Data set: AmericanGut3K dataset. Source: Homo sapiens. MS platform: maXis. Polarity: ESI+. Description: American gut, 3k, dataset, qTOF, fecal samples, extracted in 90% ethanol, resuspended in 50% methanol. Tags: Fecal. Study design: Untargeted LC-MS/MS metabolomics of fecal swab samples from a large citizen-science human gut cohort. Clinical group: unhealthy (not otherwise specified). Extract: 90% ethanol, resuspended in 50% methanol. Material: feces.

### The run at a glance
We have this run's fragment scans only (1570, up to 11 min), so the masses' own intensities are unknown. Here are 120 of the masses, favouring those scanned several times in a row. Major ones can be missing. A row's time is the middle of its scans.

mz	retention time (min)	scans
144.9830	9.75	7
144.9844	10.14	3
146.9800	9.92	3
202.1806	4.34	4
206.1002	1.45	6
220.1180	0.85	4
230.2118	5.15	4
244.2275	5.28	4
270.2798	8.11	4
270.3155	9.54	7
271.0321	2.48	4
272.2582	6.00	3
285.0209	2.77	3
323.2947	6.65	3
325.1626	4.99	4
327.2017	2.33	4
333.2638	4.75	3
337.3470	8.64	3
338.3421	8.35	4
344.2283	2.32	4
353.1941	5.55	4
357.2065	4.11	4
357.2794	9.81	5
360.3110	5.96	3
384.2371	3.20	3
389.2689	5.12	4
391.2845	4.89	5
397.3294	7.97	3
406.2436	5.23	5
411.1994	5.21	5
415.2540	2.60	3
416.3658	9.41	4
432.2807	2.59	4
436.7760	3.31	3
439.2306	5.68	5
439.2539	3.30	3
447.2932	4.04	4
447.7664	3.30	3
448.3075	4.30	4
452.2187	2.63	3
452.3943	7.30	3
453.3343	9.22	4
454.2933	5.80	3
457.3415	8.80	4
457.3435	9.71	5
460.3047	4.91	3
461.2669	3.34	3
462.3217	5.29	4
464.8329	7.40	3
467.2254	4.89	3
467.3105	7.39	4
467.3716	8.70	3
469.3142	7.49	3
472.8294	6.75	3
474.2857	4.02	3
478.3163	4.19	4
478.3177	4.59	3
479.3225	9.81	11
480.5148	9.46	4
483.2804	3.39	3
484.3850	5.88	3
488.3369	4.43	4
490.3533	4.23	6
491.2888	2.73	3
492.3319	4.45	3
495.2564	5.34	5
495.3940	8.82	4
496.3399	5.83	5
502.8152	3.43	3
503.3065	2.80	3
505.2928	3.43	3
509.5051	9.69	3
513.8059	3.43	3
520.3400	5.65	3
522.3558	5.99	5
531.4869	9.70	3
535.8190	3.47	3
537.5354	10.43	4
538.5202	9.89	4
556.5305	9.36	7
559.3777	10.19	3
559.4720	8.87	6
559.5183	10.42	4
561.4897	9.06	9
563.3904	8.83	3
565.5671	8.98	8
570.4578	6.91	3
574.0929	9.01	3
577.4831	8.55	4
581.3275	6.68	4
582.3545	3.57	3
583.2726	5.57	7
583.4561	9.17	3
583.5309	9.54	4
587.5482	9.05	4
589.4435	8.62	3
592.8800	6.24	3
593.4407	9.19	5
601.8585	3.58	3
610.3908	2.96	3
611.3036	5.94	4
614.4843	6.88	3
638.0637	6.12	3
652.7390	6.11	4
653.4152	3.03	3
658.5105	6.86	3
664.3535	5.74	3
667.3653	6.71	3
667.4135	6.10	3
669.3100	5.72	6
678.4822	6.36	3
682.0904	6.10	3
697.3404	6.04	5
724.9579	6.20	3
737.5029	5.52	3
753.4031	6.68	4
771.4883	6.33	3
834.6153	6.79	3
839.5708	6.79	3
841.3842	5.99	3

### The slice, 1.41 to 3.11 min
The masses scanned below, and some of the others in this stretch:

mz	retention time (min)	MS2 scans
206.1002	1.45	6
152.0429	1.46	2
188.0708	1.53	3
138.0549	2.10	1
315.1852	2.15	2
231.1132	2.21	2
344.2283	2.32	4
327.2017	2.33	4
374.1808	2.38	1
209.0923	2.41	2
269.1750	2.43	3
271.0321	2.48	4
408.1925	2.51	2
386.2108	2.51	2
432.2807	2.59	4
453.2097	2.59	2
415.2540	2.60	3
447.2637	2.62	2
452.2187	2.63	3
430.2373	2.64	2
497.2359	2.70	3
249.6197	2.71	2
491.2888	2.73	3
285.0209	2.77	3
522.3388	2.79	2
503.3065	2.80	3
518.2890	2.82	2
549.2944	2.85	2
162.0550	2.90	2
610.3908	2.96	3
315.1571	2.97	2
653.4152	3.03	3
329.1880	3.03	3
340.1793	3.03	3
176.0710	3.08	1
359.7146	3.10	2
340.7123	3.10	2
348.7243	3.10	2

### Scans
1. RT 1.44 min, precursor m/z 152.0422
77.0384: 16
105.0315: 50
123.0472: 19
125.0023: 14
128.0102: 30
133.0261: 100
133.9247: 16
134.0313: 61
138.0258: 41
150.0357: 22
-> Precursor loses H2O to 134.0313.

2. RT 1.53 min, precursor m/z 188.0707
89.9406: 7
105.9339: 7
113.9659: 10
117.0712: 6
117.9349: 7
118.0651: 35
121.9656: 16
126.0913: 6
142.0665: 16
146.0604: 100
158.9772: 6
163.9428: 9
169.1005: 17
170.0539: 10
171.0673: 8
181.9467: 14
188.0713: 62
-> Composition C11H10NO2+; not identified further. Confidence 0.99.
Peaks: 118.0651 C8H8N+ loss of C3H2O2 | 146.0604 C9H8NO+ loss of C2H2O | 188.0713 C11H10NO2+ precursor

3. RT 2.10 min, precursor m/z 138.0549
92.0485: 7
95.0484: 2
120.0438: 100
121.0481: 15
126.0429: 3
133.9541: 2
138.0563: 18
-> Composition C7H8NO2+; not identified further. Confidence 1.00.
Peaks: 92.0485 C6H6N+ loss of CH2O2 | 120.0438 C7H6NO+ loss of H2O | 138.0563 C7H8NO2+ precursor

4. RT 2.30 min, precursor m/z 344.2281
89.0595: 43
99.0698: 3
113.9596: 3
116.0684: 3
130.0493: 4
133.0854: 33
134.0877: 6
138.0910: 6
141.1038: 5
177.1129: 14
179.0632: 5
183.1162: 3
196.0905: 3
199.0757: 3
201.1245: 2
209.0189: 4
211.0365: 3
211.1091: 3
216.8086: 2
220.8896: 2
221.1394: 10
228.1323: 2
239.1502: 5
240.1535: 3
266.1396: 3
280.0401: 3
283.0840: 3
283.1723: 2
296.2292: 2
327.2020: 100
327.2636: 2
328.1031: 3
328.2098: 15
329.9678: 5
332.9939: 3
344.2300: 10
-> C14H30O8, seen as [M+NH4]+; assigned to heptaethylene glycol, OCCOCCOCCOCCOCCOCCOCCO. Confidence 0.94.
Possible structures for C14H30O8 [M+NH4]+ (probability): heptaethylene glycol, OCCOCCOCCOCCOCCOCCOCCO 0.94 | other 0.06
Peaks: 89.0595 C4H9O2+ | 327.2020 C14H31O8+ loss of NH3 | 344.2300 C14H34NO8+ precursor

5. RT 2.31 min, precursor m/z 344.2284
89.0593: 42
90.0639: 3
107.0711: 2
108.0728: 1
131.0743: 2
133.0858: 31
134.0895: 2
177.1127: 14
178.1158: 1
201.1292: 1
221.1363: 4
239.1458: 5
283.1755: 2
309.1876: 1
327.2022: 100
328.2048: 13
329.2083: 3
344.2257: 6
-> C14H30O8, seen as [M+NH4]+; assigned to heptaethylene glycol, OCCOCCOCCOCCOCCOCCOCCO. Confidence 0.97.
Possible structures for C14H30O8 [M+NH4]+ (probability): heptaethylene glycol, OCCOCCOCCOCCOCCOCCOCCO 0.97 | other 0.03
Peaks: 89.0593 C4H9O2+ | 327.2022 C14H31O8+ loss of NH3 | 344.2257 C14H34NO8+ precursor

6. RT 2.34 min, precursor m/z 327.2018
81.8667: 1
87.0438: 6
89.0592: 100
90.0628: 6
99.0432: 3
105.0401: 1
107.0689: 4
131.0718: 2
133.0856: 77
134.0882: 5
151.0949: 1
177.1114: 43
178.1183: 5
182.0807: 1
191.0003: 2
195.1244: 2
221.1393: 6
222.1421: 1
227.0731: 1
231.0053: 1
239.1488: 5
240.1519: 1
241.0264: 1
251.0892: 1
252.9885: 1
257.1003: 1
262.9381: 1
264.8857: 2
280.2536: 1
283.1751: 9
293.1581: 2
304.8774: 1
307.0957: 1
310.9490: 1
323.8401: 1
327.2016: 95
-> Comes out with scan 4, and the two masses fit one molecule, C14H30O8, as [M+NH4]+ there and [M+H]+ here. The ion is then C14H31O8+.
Peaks: 87.0438 C4H7O2+ | 89.0592 C4H9O2+ | 239.1488 C10H23O6+ loss of C4H8O2 | 283.1751 C12H27O7+ loss of C2H4O | 327.2016 C14H31O8+ precursor

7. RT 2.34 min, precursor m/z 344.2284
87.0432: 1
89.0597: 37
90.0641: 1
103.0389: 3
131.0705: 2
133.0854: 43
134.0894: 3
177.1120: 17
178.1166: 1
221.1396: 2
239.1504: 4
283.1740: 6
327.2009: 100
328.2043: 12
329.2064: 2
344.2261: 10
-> C14H30O8, seen as [M+NH4]+; assigned to heptaethylene glycol, OCCOCCOCCOCCOCCOCCOCCO. Confidence 0.97.
Possible structures for C14H30O8 [M+NH4]+ (probability): heptaethylene glycol, OCCOCCOCCOCCOCCOCCOCCO 0.97 | other 0.03
Peaks: 89.0597 C4H9O2+ | 283.1740 C12H27O7+ loss of C2H7NO | 327.2009 C14H31O8+ loss of NH3 | 344.2261 C14H34NO8+ precursor

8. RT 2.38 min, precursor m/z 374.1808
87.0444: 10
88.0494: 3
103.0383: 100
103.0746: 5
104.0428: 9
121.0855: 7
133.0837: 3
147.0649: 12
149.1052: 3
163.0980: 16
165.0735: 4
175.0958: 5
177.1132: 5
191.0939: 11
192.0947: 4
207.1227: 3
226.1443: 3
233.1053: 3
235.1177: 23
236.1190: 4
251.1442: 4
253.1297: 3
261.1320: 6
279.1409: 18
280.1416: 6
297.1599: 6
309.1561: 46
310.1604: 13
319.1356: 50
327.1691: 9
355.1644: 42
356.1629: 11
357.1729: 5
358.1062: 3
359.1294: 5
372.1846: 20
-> By mass alone: 121.0855 C5H13O3+, 103.0383 C4H7O3+, 87.0444 C4H7O2+.

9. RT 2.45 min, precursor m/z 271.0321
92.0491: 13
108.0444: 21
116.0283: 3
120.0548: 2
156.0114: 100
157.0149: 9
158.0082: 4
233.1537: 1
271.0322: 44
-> [M+H]+, C9H10N4O2S2, Cc1nnc(NS(=O)(=O)c2ccc(N)cc2)s1, sulfamethizole [level 2].
Peaks: 92.0491 C6H6N+ | 108.0444 C6H6NO+ | 116.0283 C3H6N3S+ | 156.0114 C6H6NO2S+ | 158.0082 C6H8NS2+ | 271.0322 C9H11N4O2S2+ precursor

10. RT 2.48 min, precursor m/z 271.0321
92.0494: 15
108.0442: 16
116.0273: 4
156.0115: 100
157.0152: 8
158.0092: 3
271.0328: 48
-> [M+H]+ of sulfamethizole (C9H10N4O2S2); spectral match. Cc1nnc(NS(=O)(=O)c2ccc(N)cc2)s1.
Peaks: 92.0494 C6H6N+ | 108.0442 C6H6NO+ | 116.0273 C3H6N3S+ | 156.0115 C6H6NO2S+ | 158.0092 C6H8NS2+ | 271.0328 C9H11N4O2S2+ precursor

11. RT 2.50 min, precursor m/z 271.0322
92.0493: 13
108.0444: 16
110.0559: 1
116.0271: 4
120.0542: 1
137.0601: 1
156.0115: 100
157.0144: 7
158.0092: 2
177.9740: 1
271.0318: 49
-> Neutral formula C9H10N4O2S2 ([M+H]+); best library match sulfamethizole, SMILES Cc1nnc(NS(=O)(=O)c2ccc(N)cc2)s1.
Peaks: 92.0493 C6H6N+ | 108.0444 C6H6NO+ | 116.0271 C3H6N3S+ | 156.0115 C6H6NO2S+ | 158.0092 C6H8NS2+ | 271.0318 C9H11N4O2S2+ precursor

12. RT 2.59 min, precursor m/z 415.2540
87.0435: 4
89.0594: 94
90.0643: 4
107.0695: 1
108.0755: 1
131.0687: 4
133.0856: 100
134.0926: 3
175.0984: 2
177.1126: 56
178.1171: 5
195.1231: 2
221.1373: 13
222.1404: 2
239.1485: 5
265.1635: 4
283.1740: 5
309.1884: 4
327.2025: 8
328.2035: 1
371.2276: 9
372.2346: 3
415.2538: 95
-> Nonaethylene glycol, C18H38O10, [M+H]+, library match (level 2). SMILES O(CCO)CCOCCOCCOCCOCCOCCOCCOCCO Isomers are not excluded.
Peaks: 87.0435 C4H7O2+ | 89.0594 C4H9O2+ | 107.0695 C4H11O3+ | 195.1231 C8H19O5+ | 221.1373 C10H21O5+ | 239.1485 C10H23O6+ | 265.1635 C12H25O6+ | 283.1740 C12H27O7+ | 309.1884 C14H29O7+ | 327.2025 C14H31O8+ loss of C4H8O2 | 371.2276 C16H35O9+ loss of C2H4O | 415.2538 C18H39O10+ precursor

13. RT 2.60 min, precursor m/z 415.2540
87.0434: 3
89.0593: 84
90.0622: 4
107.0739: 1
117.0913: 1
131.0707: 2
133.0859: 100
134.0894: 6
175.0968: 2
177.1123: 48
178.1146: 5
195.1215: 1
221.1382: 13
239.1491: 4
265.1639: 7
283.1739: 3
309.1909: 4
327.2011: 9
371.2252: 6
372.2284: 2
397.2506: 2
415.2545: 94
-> Nonaethylene glycol, C18H38O10, [M+H]+, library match (level 2). SMILES OCCOCCOCCOCCOCCOCCOCCOCCOCCO.
Peaks: 87.0434 C4H7O2+ | 89.0593 C4H9O2+ | 131.0707 C6H11O3+ | 175.0968 C8H15O4+ | 195.1215 C8H19O5+ | 221.1382 C10H21O5+ | 239.1491 C10H23O6+ | 265.1639 C12H25O6+ | 283.1739 C12H27O7+ | 309.1909 C14H29O7+ | 327.2011 C14H31O8+ loss of C4H8O2 | 371.2252 C16H35O9+ loss of C2H4O | 415.2545 C18H39O10+ precursor

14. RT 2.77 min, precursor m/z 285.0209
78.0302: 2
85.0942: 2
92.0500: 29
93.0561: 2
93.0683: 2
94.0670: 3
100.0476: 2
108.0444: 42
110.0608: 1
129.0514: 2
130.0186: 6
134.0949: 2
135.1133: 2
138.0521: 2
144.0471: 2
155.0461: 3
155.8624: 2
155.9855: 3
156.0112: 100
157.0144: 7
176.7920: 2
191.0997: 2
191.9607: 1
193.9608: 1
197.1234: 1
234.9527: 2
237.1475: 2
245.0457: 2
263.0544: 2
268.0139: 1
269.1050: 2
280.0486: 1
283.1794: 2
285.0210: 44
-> Level 3: C10H9ClN4O2S | [M+H]+ | Sulfachloropyridazine or isomer | Nc1ccc(S(=O)(=O)Nc2ccc(Cl)nn2)cc1.
Peaks: 92.0500 C6H6N+ | 108.0444 C6H6NO+ | 110.0608 C6H8NO+ | 155.9855 C4H2N3O2S+ | 156.0112 C6H6NO2S+ | 285.0210 C10H10ClN4O2S+ precursor

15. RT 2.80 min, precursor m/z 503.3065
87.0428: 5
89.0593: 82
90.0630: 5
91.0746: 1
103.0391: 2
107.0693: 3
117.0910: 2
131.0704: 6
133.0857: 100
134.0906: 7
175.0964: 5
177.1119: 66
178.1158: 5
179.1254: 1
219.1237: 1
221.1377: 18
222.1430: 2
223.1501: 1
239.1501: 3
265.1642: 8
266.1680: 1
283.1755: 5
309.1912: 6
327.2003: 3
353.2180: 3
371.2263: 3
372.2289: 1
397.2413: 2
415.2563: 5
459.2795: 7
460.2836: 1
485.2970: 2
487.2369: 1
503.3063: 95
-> [M+H]+ of undecaethylene glycol (C22H46O12); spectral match. OCCOCCOCCOCCOCCOCCOCCOCCOCCOCCOCCO.
Peaks: 89.0593 C4H9O2+ | 107.0693 C4H11O3+ | 117.0910 C6H13O2+ | 131.0704 C6H11O3+ | 175.0964 C8H15O4+ | 221.1377 C10H21O5+ | 265.1642 C12H25O6+ | 283.1755 C12H27O7+ | 327.2003 C14H31O8+ | 503.3063 C22H47O12+ precursor

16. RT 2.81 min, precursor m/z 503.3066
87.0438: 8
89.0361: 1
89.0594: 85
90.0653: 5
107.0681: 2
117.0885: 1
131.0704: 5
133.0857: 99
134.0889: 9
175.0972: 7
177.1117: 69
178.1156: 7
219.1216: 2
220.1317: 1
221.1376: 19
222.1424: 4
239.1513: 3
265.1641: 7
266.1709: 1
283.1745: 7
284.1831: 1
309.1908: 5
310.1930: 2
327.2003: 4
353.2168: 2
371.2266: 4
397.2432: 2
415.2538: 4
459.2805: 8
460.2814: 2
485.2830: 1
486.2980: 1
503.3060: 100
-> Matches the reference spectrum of undecaethylene glycol. Formula C22H46O12, ion [M+H]+, structure OCCOCCOCCOCCOCCOCCOCCOCCOCCOCCOCCO.
Peaks: 87.0438 C4H7O2+ | 89.0594 C4H9O2+ | 131.0704 C6H11O3+ | 175.0972 C8H15O4+ | 221.1376 C10H21O5+ | 265.1641 C12H25O6+ | 283.1745 C12H27O7+ | 327.2003 C14H31O8+ | 459.2805 C20H43O11+ loss of C2H4O | 503.3060 C22H47O12+ precursor

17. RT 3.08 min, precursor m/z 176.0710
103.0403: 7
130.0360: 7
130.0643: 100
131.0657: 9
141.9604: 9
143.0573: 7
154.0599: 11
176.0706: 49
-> Ion C10H10NO2+, likely [M+H]+ of C10H9NO2; structure open. Confidence 0.98.
Possible structures for C10H9NO2 [M+H]+ (probability): Indole-3-acetic acid, O=C(O)Cc1c[nH]c2ccccc12 0.35 | other 0.65
Peaks: 130.0643 C9H8N+ loss of CH2O2 | 176.0706 C10H10NO2+ precursor

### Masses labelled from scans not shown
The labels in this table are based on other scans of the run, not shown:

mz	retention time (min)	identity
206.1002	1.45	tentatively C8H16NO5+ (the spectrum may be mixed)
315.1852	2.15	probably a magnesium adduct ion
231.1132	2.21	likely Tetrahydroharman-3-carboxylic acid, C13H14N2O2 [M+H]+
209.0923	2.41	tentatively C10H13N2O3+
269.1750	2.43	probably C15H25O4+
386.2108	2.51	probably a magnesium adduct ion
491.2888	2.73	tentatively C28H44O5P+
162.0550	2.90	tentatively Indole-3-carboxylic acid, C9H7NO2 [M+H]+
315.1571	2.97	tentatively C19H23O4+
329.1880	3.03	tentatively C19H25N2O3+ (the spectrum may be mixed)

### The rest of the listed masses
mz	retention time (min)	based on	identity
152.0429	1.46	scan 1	not assigned
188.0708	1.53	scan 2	C11H10NO2+
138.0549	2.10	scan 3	C7H8NO2+
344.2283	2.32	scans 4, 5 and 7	heptaethylene glycol, C14H30O8 [M+NH4]+, usually a lab contaminant
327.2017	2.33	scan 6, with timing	probably [M+H]+ of the molecule that gives 344.2283 (heptaethylene glycol), usually a lab contaminant
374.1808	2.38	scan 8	not assigned
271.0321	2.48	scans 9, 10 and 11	putatively sulfamethizole, C9H10N4O2S2 [M+H]+, often an added standard
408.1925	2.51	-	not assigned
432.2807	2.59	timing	probably [M+NH4]+ of the molecule that gives 415.2540 (putatively Nonaethylene glycol), usually a lab contaminant
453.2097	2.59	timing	probably [M+K]+ of the molecule that gives 415.2540 (putatively Nonaethylene glycol), usually a lab contaminant
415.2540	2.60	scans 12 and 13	putatively Nonaethylene glycol, C18H38O10 [M+H]+, usually a lab contaminant
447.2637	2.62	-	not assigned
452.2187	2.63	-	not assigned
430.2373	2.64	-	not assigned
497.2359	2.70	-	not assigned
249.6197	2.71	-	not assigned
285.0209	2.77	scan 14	tentatively Sulfachloropyridazine or an isomer, C10H9ClN4O2S [M+H]+, often an added standard
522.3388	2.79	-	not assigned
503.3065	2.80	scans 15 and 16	putatively undecaethylene glycol, C22H46O12 [M+H]+, usually a lab contaminant
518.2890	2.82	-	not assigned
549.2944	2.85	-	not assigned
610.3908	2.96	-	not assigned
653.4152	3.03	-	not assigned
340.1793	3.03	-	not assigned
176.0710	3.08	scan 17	probably C10H9NO2 [M+H]+
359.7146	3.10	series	probably an ethoxylated polymer, one of a series with steps of C2H4O
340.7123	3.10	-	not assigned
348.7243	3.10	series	probably an ethoxylated polymer, one of a series with steps of C2H4O

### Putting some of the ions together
- At 2.32 min, 2 masses probably come from one molecule, heptaethylene glycol (C14H30O8), usually a lab contaminant: 344.2283 [M+NH4]+ and 327.2017 [M+H]+.
- At 2.60 min, 3 masses probably come from one molecule, putatively Nonaethylene glycol (C18H38O10), usually a lab contaminant: 415.2540 [M+H]+, 432.2807 [M+NH4]+ and 453.2097 [M+K]+.